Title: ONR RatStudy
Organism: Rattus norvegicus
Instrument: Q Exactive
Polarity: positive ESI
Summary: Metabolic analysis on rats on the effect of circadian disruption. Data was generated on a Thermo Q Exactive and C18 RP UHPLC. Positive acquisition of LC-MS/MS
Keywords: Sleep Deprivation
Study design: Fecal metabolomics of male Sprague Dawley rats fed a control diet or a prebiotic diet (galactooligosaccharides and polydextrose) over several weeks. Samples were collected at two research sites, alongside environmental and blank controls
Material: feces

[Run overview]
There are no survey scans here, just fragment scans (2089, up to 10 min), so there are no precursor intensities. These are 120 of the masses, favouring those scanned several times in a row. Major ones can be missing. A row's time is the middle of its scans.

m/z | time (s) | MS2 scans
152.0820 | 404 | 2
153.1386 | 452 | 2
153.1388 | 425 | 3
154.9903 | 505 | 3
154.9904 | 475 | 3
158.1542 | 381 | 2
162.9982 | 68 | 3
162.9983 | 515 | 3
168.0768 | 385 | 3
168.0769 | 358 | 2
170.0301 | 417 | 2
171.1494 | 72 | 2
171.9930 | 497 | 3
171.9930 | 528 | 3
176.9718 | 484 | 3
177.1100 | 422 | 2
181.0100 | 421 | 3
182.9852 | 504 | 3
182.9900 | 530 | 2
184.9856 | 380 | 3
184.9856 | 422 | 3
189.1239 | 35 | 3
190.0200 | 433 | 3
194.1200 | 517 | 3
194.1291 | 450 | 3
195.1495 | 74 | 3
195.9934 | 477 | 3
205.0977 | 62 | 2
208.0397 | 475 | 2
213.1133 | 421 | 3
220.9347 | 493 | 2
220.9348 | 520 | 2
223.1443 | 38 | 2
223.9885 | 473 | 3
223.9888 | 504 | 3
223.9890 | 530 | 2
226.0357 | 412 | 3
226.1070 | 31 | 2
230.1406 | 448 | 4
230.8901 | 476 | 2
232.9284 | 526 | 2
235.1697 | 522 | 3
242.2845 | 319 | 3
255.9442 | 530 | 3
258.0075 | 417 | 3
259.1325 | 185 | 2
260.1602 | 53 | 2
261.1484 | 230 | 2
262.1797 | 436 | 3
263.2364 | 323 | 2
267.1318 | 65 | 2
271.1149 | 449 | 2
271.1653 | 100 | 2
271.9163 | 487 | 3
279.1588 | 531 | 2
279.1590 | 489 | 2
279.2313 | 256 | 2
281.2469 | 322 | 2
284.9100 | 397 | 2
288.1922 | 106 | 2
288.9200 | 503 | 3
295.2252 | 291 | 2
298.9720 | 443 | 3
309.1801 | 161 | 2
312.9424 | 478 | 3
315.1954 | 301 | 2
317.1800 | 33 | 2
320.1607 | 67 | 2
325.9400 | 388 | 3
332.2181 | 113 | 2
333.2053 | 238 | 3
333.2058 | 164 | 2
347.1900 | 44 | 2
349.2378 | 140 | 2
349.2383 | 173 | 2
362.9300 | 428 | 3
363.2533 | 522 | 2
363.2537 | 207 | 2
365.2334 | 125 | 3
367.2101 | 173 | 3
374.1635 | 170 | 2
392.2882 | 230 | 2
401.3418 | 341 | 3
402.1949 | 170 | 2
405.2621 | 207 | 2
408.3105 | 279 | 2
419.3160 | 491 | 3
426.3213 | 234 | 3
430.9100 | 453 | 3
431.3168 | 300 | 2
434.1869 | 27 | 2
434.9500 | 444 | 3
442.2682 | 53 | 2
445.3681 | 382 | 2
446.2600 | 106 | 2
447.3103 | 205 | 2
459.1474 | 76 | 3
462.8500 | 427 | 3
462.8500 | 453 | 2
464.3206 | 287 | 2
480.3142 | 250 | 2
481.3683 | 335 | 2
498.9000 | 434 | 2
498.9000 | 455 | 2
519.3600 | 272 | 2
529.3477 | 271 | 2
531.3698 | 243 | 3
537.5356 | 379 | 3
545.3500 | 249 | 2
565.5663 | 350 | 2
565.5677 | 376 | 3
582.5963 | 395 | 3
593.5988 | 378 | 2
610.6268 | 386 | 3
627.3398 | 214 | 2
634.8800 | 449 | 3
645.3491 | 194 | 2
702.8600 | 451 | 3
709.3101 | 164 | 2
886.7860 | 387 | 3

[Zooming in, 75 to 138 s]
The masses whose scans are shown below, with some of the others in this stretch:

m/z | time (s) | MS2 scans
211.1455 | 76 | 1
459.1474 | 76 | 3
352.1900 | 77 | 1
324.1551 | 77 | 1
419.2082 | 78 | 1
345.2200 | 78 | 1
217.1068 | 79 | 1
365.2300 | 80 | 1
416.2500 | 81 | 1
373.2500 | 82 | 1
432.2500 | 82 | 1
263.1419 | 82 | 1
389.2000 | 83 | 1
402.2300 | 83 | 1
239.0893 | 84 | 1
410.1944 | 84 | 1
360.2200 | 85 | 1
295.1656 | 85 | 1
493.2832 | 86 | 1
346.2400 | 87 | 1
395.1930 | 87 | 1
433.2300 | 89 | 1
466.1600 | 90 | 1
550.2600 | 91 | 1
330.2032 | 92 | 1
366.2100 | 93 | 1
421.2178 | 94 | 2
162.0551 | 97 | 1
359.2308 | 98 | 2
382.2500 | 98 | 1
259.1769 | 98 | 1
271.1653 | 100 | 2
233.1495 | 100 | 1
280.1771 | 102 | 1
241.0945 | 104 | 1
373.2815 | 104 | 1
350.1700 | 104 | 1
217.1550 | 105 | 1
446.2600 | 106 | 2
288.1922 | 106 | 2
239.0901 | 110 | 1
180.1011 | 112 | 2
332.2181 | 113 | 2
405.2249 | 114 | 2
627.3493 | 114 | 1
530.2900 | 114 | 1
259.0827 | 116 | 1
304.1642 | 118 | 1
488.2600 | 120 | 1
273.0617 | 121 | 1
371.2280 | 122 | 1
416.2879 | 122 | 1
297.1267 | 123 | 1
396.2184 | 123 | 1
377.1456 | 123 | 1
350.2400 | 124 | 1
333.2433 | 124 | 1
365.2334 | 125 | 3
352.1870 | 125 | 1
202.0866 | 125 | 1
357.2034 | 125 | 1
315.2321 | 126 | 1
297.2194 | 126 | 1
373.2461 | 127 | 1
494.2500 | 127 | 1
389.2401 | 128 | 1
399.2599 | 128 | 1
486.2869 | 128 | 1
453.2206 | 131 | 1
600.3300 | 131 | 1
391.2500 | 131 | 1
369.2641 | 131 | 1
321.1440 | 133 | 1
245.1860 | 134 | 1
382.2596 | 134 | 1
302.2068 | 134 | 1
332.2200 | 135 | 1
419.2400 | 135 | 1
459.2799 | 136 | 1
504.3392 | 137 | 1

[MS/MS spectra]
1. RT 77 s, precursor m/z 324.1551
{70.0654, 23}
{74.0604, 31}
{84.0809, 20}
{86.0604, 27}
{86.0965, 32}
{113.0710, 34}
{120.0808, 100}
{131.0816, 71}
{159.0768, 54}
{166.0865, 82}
Tentatively Gly-Thr-Phe, CC(O)C(NC(=O)CN)C(=O)NC(Cc1ccccc1)C(=O)O or a related isomer (C15H21N3O5, [M+H]+). Likely class: Carboxylic acids and derivatives.
Annotated peaks: 166.0865 C9H12NO2+ | 159.0768 C6H11N2O3+ | 131.0816 C5H11N2O2+ | 120.0808 C8H10N+ | 113.0710 C5H9N2O+ | 86.0965 C5H12N+ | 86.0604 C4H8NO+ | 84.0809 C5H10N+ | 74.0604 C3H8NO+ | 70.0654 C4H8N+

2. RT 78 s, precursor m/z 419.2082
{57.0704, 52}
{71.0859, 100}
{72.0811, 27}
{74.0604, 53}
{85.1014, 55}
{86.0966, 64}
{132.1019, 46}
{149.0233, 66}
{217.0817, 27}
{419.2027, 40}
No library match. No confident formula. Low-mass fragments fit 86.0966 C5H12N+, 85.1014 C6H13+, 74.0604 C3H8NO+, 72.0811 C4H10N+, 71.0859 C5H11+, 57.0704 C4H9+. Possible markers: 86.0966 (leucine or isoleucine immonium).

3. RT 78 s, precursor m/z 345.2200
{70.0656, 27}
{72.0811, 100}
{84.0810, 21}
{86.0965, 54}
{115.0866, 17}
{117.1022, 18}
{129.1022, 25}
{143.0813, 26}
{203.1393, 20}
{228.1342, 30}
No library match. No confident formula. Low-mass fragments fit 143.0813 C6H11N2O2+, 117.1022 C5H13N2O+, 115.0866 C5H11N2O+, 86.0965 C5H12N+, 84.0810 C5H10N+, 72.0811 C4H10N+, 70.0656 C4H8N+. Possible markers: 86.0965 (leucine or isoleucine immonium), 84.0810 (lysine or pipecolate immonium), 70.0656 (proline immonium).

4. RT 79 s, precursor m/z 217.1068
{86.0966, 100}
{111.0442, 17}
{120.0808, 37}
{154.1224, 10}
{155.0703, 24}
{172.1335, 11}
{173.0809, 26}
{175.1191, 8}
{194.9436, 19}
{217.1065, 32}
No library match. Formula candidates: C9H14N4NaO+ 0.33. Low-mass fragments fit 120.0808 C8H10N+, 86.0966 C5H12N+. Possible markers: 120.0808 (phenylalanine immonium), 86.0966 (leucine or isoleucine immonium).

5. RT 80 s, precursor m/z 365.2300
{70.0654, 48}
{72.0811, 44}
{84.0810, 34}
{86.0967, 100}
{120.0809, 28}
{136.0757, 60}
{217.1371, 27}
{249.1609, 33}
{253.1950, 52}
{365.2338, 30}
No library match. No confident formula. Low-mass fragments fit 120.0809 C8H10N+, 86.0967 C5H12N+, 84.0810 C5H10N+, 72.0811 C4H10N+, 70.0654 C4H8N+. Possible markers: 120.0809 (phenylalanine immonium), 86.0967 (leucine or isoleucine immonium), 84.0810 (lysine or pipecolate immonium).

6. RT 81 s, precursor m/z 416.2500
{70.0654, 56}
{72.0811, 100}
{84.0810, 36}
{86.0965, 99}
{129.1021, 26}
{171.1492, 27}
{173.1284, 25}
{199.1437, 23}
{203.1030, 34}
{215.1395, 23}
Likely formula C18H33N5O6 ([M+H]+, ion C18H34N5O6+).
Annotated peaks: 215.1395 C10H19N2O3+ | 203.1030 C8H15N2O4+ | 199.1437 C10H19N2O2+ | 173.1284 C8H17N2O2+ | 171.1492 C9H19N2O+ | 129.1021 C6H13N2O+ | 86.0965 C5H12N+ | 84.0810 C5H10N+ | 72.0811 C4H10N+ | 70.0654 C4H8N+

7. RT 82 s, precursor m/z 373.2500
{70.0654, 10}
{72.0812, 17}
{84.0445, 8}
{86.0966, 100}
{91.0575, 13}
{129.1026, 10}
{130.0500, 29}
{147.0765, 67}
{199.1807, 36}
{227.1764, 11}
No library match. Formula candidates: C22H33N2O3+ 0.13. Low-mass fragments fit 130.0500 C5H8NO3+, 86.0966 C5H12N+, 84.0445 C4H6NO+, 72.0812 C4H10N+, 70.0654 C4H8N+. Possible markers: 86.0966 (leucine or isoleucine immonium).

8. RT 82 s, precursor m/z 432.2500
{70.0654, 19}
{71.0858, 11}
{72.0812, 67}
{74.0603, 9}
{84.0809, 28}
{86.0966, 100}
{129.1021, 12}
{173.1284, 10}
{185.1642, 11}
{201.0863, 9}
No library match. Formula candidates: C23H34N3O5+ 0.24. Low-mass fragments fit 86.0966 C5H12N+, 84.0809 C5H10N+, 74.0603 C3H8NO+, 72.0812 C4H10N+, 71.0858 C5H11+, 70.0654 C4H8N+. Possible markers: 86.0966 (leucine or isoleucine immonium), 84.0809 (lysine or pipecolate immonium), 70.0654 (proline immonium).

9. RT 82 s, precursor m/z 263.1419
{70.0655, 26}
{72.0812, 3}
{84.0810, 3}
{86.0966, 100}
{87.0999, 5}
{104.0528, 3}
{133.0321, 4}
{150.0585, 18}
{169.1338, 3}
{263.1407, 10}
Likely formula C11H22N2O3S ([M+H]+, ion C11H23N2O3S+). Likely class: Carboxylic acids and derivatives.
Structure candidates for C11H22N2O3S [M+H]+, most likely first: 0.17 Leu-met, CSCCC(NC(=O)C(N)CC(C)C)C(=O)O | 0.07 H-Ile-Met-OH, CCC(C)C(N)C(=O)NC(CCSC)C(=O)O | 0.76 not listed
Annotated peaks: 263.1407 precursor | 150.0585 C5H12NO2S+ | 86.0966 C5H12N+ | 70.0655 C4H8N+

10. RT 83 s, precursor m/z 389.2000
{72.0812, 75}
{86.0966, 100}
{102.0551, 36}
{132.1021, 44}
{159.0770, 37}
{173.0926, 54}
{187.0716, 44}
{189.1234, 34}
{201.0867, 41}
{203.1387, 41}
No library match. Formula candidates: C16H29N4O7+ 0.10. Low-mass fragments fit 102.0551 C4H8NO2+, 86.0966 C5H12N+, 72.0812 C4H10N+. Possible markers: 86.0966 (leucine or isoleucine immonium).

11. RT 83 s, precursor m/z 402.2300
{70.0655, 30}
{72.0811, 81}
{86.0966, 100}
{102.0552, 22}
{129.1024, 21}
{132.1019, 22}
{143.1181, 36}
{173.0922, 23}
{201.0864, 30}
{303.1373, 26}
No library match. No confident formula. Low-mass fragments fit 102.0552 C4H8NO2+, 86.0966 C5H12N+, 72.0811 C4H10N+, 70.0655 C4H8N+. Possible markers: 86.0966 (leucine or isoleucine immonium), 70.0655 (proline immonium).

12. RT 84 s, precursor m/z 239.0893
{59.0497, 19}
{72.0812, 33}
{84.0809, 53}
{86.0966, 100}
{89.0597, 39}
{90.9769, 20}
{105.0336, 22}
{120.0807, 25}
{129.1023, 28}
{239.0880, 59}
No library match. No confident formula. Low-mass fragments fit 120.0807 C8H10N+, 89.0597 C4H9O2+, 86.0966 C5H12N+, 84.0809 C5H10N+, 72.0812 C4H10N+, 59.0497 C3H7O+. Possible markers: 120.0807 (phenylalanine immonium), 89.0597 (polyethylene glycol unit), 86.0966 (leucine or isoleucine immonium).

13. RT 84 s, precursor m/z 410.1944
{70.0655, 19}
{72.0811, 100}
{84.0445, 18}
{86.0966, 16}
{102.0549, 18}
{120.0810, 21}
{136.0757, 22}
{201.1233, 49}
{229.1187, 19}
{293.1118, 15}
Likely formula C19H27N3O7 ([M+H]+, ion C19H28N3O7+). Likely class: Polypeptides.
Structure candidates for C19H27N3O7 [M+H]+, most likely first: 0.48 Val-Glu-Tyr, CC(C)C(N)C(=O)NC(CCC(=O)O)C(=O)NC(Cc1ccc(O)cc1)C(=O)O | 0.08 Glu-Val-Tyr, CC(C)C(NC(=O)C(N)CCC(=O)O)C(=O)NC(Cc1ccc(O)cc1)C(=O)O | 0.44 not listed
Annotated peaks: 293.1118 C14H17N2O5+ | 229.1187 C10H17N2O4+ | 201.1233 C9H17N2O3+ | 136.0757 C8H10NO+ | 120.0810 C8H10N+ | 102.0549 C4H8NO2+ | 86.0966 C5H12N+ | 84.0445 C4H6NO+ | 72.0811 C4H10N+ | 70.0655 C4H8N+

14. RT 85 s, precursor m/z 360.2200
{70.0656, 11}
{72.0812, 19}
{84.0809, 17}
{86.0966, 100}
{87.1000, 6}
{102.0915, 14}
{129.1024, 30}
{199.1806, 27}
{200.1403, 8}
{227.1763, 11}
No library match. No confident formula. Low-mass fragments fit 86.0966 C5H12N+, 84.0809 C5H10N+, 72.0812 C4H10N+, 70.0656 C4H8N+. Possible markers: 86.0966 (leucine or isoleucine immonium), 84.0809 (lysine or pipecolate immonium).

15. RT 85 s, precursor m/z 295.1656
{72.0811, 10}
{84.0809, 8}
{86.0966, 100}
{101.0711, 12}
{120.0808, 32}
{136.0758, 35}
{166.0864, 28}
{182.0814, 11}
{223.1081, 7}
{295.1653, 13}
Likely H-Tyr-Leu-OH, CC(C)CC(NC(=O)C(N)Cc1ccc(O)cc1)C(=O)O or a close isomer (C15H22N2O4, [M+H]+). Likely class: Carboxylic acids and derivatives.
Annotated peaks: 295.1653 precursor | 223.1081 C11H15N2O3+ | 182.0814 C9H12NO3+ | 166.0864 C9H12NO2+ | 136.0758 C8H10NO+ | 120.0808 C8H10N+ | 101.0711 C4H9N2O+ | 86.0966 C5H12N+ | 84.0809 C5H10N+ | 72.0811 C4H10N+

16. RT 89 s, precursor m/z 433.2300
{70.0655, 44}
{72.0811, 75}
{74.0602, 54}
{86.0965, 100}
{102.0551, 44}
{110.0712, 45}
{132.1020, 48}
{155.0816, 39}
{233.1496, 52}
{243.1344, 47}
Likely formula C18H32N4O8 ([M+H]+, ion C18H33N4O8+).
Annotated peaks: 243.1344 C11H19N2O4+ | 233.1496 C10H21N2O4+ | 155.0816 C7H11N2O2+ | 132.1020 C6H14NO2+ | 110.0712 C5H8N3+ | 102.0551 C4H8NO2+ | 86.0965 C5H12N+ | 74.0602 C3H8NO+ | 72.0811 C4H10N+ | 70.0655 C4H8N+

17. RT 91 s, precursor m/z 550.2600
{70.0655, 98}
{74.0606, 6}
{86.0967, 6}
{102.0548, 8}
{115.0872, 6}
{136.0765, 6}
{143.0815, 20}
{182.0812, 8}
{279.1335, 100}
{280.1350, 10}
Likely formula C24H35N7O8 ([M+H]+, ion C24H36N7O8+). Likely class: Polypeptides.
Structure candidates for C24H35N7O8 [M+H]+, most likely first: 0.07 N=C(N)NCCCC(NC(=O)C(N)CC(=O)O)C(=O)N1CCCC1C(=O)NC(Cc1ccc(O)cc1)C(=O)O (in silico) | 0.06 N=C(N)NCCCC(N)C(=O)NC(CC(=O)O)C(=O)N1CCCC1C(=O)NC(Cc1ccc(O)cc1)C(=O)O (in silico) | 0.87 not listed
Annotated peaks: 182.0812 C9H12NO3+ | 143.0815 C6H11N2O2+ | 136.0765 C8H10NO+ | 115.0872 C5H11N2O+ | 102.0548 C4H8NO2+ | 86.0967 C5H12N+ | 74.0606 C3H8NO+ | 70.0655 C4H8N+

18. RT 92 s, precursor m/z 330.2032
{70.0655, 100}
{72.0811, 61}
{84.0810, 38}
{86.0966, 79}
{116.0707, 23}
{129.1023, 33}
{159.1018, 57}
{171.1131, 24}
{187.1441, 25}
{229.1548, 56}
Likely formula C15H27N3O5 ([M+H]+, ion C15H28N3O5+).
Structure candidates for C15H27N3O5 [M+H]+, most likely first: 0.09 Thr-Pro-Ile, CCC(C)C(NC(=O)C1CCCN1C(=O)C(N)C(C)O)C(=O)O | 0.03 Thr-Ile-Pro, CCC(C)C(NC(=O)C(N)C(C)O)C(=O)N1CCCC1C(=O)O | 0.88 not listed
Annotated peaks: 229.1548 C11H21N2O3+ | 187.1441 C9H19N2O2+ | 171.1131 C8H15N2O2+ | 159.1018 C8H15O3+ | 129.1023 C6H13N2O+ | 116.0707 C5H10NO2+ | 86.0966 C5H12N+ | 84.0810 C5H10N+ | 72.0811 C4H10N+ | 70.0655 C4H8N+

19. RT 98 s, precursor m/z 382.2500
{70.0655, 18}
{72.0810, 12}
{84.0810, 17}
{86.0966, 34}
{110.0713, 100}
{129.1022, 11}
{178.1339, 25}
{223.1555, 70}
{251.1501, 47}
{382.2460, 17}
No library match. No confident formula. Low-mass fragments fit 86.0966 C5H12N+, 84.0810 C5H10N+, 72.0810 C4H10N+, 70.0655 C4H8N+. Possible markers: 86.0966 (leucine or isoleucine immonium), 84.0810 (lysine or pipecolate immonium), 70.0655 (proline immonium).

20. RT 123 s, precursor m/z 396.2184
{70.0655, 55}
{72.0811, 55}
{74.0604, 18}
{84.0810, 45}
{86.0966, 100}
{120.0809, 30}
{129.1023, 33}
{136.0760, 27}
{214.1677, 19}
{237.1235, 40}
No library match. No confident formula. Low-mass fragments fit 120.0809 C8H10N+, 86.0966 C5H12N+, 84.0810 C5H10N+, 74.0604 C3H8NO+, 72.0811 C4H10N+, 70.0655 C4H8N+. Possible markers: 120.0809 (phenylalanine immonium), 86.0966 (leucine or isoleucine immonium), 84.0810 (lysine or pipecolate immonium).

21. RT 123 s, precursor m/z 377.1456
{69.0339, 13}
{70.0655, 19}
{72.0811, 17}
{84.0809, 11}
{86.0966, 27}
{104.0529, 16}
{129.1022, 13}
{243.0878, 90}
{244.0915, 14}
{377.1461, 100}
Likely Riboflavin, Cc1cc2nc3c(=O)[nH]c(=O)nc-3n(CC(O)C(O)C(O)CO)c2cc1C (C17H20N4O6, [M+H]+). Likely class: Pteridines and derivatives.
Structure candidates for C17H20N4O6 [M+H]+, most likely first: 0.79 Riboflavin, Cc1cc2nc3c(=O)[nH]c(=O)nc-3n(CC(O)C(O)C(O)CO)c2cc1C | 0.04 Cc1cc2nc3[nH]c(=O)n(CC(O)C(O)C(O)CO)c(=O)c3nc2cc1C | 0.17 not listed
Annotated peaks: 377.1461 precursor | 129.1022 C6H13N2O+ | 86.0966 C5H12N+ | 84.0809 C5H10N+ | 72.0811 C4H10N+ | 70.0655 C4H8N+ | 69.0339 C4H5O+

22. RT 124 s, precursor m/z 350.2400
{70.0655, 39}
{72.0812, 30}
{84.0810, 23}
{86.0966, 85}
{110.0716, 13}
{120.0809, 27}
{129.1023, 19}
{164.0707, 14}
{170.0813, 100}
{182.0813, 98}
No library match. No confident formula. Low-mass fragments fit 120.0809 C8H10N+, 86.0966 C5H12N+, 84.0810 C5H10N+, 72.0812 C4H10N+, 70.0655 C4H8N+. Possible markers: 120.0809 (phenylalanine immonium), 86.0966 (leucine or isoleucine immonium), 84.0810 (lysine or pipecolate immonium).

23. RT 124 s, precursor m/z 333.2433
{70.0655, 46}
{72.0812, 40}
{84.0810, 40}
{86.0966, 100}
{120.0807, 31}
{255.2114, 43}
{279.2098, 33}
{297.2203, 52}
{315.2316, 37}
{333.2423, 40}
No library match. No confident formula. Losses from the precursor: H2O to 315.2316. Low-mass fragments fit 120.0807 C8H10N+, 86.0966 C5H12N+, 84.0810 C5H10N+, 72.0812 C4H10N+, 70.0655 C4H8N+. Possible markers: 120.0807 (phenylalanine immonium), 86.0966 (leucine or isoleucine immonium), 84.0810 (lysine or pipecolate immonium).

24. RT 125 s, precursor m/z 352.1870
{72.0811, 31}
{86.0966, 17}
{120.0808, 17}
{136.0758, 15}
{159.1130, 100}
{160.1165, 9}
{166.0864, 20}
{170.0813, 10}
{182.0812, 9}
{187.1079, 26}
Tentatively Val-Ser-Phe, CC(C)C(N)C(=O)NC(CO)C(=O)NC(Cc1ccccc1)C(=O)O or a related isomer (C17H25N3O5, [M+H]+). Likely class: Polypeptides.
Annotated peaks: 187.1079 C8H15N2O3+ | 182.0812 C9H12NO3+ | 170.0813 C8H12NO3+ | 166.0864 C9H12NO2+ | 159.1130 C7H15N2O2+ | 136.0758 C8H10NO+ | 120.0808 C8H10N+ | 86.0966 C5H12N+ | 72.0811 C4H10N+

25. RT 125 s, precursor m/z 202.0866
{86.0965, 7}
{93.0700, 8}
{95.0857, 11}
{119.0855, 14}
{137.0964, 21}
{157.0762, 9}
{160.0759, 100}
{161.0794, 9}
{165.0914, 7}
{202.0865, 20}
Best ion formula, uncertain: C12H12NO2+. This scan alone may not settle the call.
Annotated peaks: 202.0865 precursor | 160.0759 C10H10NO+ | 119.0855 C9H11+ | 93.0700 C7H9+

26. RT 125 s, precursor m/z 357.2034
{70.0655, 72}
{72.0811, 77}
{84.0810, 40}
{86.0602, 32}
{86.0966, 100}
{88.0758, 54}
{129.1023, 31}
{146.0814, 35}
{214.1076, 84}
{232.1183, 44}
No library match. Formula candidates: C17H29N2O6+ 0.11. Low-mass fragments fit 146.0814 C6H12NO3+, 88.0758 C4H10NO+, 86.0966 C5H12N+, 86.0602 C4H8NO+, 84.0810 C5H10N+, 72.0811 C4H10N+, 70.0655 C4H8N+. Possible markers: 86.0966 (leucine or isoleucine immonium), 84.0810 (lysine or pipecolate immonium), 70.0655 (proline immonium).

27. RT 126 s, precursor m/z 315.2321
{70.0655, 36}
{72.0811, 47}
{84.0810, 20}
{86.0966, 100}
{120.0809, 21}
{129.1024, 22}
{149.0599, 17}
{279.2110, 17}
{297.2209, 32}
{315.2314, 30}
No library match. No confident formula. Losses from the precursor: H2O to 297.2209, 2 H2O to 279.2110. Low-mass fragments fit 86.0966 C5H12N+, 84.0810 C5H10N+, 72.0811 C4H10N+, 70.0655 C4H8N+. Possible markers: 86.0966 (leucine or isoleucine immonium), 84.0810 (lysine or pipecolate immonium), 70.0655 (proline immonium).

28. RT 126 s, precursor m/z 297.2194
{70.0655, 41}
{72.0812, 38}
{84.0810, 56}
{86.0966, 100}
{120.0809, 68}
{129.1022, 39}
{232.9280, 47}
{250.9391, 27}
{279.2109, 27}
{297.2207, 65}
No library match. Formula candidates: C16H29N2O3+ 0.46. Low-mass fragments fit 120.0809 C8H10N+, 86.0966 C5H12N+, 84.0810 C5H10N+, 72.0812 C4H10N+, 70.0655 C4H8N+. Possible markers: 120.0809 (phenylalanine immonium), 86.0966 (leucine or isoleucine immonium), 84.0810 (lysine or pipecolate immonium).

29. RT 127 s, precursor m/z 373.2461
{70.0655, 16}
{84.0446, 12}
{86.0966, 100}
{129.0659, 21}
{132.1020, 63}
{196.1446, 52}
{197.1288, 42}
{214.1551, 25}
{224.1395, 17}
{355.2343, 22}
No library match. Formula candidates: C22H33N2O3+ 0.44. Losses from the precursor: H2O to 355.2343. Low-mass fragments fit 86.0966 C5H12N+, 84.0446 C4H6NO+, 70.0655 C4H8N+. Possible markers: 86.0966 (leucine or isoleucine immonium), 70.0655 (proline immonium).

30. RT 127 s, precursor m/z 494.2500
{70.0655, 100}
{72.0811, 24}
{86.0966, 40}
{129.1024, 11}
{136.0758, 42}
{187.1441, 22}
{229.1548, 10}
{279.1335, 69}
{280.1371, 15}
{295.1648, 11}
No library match. No confident formula. Low-mass fragments fit 86.0966 C5H12N+, 72.0811 C4H10N+, 70.0655 C4H8N+. Possible markers: 86.0966 (leucine or isoleucine immonium), 70.0655 (proline immonium).

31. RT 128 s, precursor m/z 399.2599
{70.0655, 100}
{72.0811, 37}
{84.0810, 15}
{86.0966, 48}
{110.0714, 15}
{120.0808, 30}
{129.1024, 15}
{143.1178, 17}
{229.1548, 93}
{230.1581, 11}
Tentatively CCC(C)C(NC(=O)C1CCCN1C(=O)C(NC(=O)C(C)N)C(C)C)C(=O)O or a related isomer (C19H34N4O5, [M+H]+). Likely class: Polypeptides.
Structure candidates for C19H34N4O5 [M+H]+, most likely first: 0.12 CCC(C)C(NC(=O)C1CCCN1C(=O)C(NC(=O)C(C)N)C(C)C)C(=O)O | 0.04 CCC(C)C(NC(=O)C1CCCN1C(=O)C(C)NC(=O)C(N)C(C)C)C(=O)O (in silico) | 0.84 not listed
Annotated peaks: 229.1548 C11H21N2O3+ | 143.1178 C7H15N2O+ | 129.1024 C6H13N2O+ | 120.0808 C8H10N+ | 110.0714 C5H8N3+ | 86.0966 C5H12N+ | 84.0810 C5H10N+ | 72.0811 C4H10N+ | 70.0655 C4H8N+

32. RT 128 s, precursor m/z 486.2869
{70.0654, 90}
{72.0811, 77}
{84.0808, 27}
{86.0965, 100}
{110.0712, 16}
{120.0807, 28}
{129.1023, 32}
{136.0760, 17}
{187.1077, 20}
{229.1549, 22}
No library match. No confident formula. Low-mass fragments fit 120.0807 C8H10N+, 86.0965 C5H12N+, 84.0808 C5H10N+, 72.0811 C4H10N+, 70.0654 C4H8N+. Possible markers: 120.0807 (phenylalanine immonium), 86.0965 (leucine or isoleucine immonium), 84.0808 (lysine or pipecolate immonium).

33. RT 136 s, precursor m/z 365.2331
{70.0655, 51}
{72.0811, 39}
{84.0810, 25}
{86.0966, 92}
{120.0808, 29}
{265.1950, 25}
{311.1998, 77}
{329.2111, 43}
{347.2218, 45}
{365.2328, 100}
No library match. Formula candidates: C22H29N4O+ 0.87. If right, neutral C22H28N4O, [M+H]+. Assuming C22H29N4O+: assigned ions: 347.2218 C22H27N4+, 265.1950 C20H25+, 120.0808 C8H10N+, 86.0966 C5H12N+, 84.0810 C5H10N+, 72.0811 C4H10N+, 70.0655 C4H8N+. Losses from the precursor: H2O to 347.2218.

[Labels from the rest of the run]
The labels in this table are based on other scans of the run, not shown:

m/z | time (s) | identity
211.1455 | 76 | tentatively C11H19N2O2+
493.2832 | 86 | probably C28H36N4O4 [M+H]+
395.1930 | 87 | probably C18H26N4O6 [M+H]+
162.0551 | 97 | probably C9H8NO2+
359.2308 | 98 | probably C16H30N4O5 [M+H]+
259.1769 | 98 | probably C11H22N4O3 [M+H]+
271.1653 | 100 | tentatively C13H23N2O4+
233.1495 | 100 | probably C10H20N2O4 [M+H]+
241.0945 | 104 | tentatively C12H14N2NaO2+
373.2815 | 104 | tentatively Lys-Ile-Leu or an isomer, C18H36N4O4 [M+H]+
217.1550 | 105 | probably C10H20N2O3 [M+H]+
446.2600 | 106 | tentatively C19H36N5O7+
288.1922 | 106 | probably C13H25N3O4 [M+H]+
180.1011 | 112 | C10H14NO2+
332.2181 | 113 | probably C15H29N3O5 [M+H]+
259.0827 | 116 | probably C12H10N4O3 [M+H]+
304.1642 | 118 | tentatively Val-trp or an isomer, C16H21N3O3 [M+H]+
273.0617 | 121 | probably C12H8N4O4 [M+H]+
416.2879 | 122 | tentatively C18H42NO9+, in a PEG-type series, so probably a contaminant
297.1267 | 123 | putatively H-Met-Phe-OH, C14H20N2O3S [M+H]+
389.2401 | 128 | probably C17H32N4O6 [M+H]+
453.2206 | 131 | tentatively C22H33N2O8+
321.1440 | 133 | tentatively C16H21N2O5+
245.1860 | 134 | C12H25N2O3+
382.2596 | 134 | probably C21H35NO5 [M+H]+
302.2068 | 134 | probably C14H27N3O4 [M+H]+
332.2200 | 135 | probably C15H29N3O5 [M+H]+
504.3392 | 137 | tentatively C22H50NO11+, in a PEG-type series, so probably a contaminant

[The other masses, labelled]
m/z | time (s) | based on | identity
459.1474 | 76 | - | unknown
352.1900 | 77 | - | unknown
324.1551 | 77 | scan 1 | tentatively Gly-Thr-Phe or an isomer, C15H21N3O5 [M+H]+
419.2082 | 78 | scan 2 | unknown
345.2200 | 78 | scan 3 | unknown
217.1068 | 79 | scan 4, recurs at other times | unknown (perhaps background, or a peak's tail)
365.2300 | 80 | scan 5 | unknown
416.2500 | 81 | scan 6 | probably C18H33N5O6 [M+H]+
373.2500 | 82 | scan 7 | unknown
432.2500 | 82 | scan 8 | unknown
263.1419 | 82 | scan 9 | probably C11H22N2O3S [M+H]+
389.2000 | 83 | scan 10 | unknown
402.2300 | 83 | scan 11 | unknown
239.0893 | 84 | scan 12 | unknown
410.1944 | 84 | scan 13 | probably C19H27N3O7 [M+H]+
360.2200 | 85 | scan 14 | unknown
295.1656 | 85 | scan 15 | likely H-Tyr-Leu-OH or an isomer, C15H22N2O4 [M+H]+
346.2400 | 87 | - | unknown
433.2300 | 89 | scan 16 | probably C18H32N4O8 [M+H]+
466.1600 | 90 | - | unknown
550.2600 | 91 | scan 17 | probably C24H35N7O8 [M+H]+
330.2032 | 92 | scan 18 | probably C15H27N3O5 [M+H]+
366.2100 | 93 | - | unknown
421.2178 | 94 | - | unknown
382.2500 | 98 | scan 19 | unknown
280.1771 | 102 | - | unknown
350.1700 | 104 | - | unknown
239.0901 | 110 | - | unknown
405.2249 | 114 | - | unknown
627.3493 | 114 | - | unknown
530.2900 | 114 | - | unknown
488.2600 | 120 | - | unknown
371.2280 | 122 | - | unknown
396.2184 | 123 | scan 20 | unknown
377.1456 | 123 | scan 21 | likely Riboflavin, C17H20N4O6 [M+H]+
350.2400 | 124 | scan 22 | unknown
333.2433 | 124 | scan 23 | unknown
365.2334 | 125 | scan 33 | unknown
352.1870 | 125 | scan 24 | tentatively Val-Ser-Phe or an isomer, C17H25N3O5 [M+H]+
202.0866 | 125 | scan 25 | tentatively C12H12NO2+
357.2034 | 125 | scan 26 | unknown
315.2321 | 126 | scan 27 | unknown
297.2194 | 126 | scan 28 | unknown
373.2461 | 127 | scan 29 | unknown
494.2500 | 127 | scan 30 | unknown
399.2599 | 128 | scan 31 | tentatively CCC(C)C(NC(=O)C1CCCN1C(=O)C(NC(=O)C(C)N)C(C)C)C(=O)O or an isomer, C19H34N4O5 [M+H]+
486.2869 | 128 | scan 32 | unknown
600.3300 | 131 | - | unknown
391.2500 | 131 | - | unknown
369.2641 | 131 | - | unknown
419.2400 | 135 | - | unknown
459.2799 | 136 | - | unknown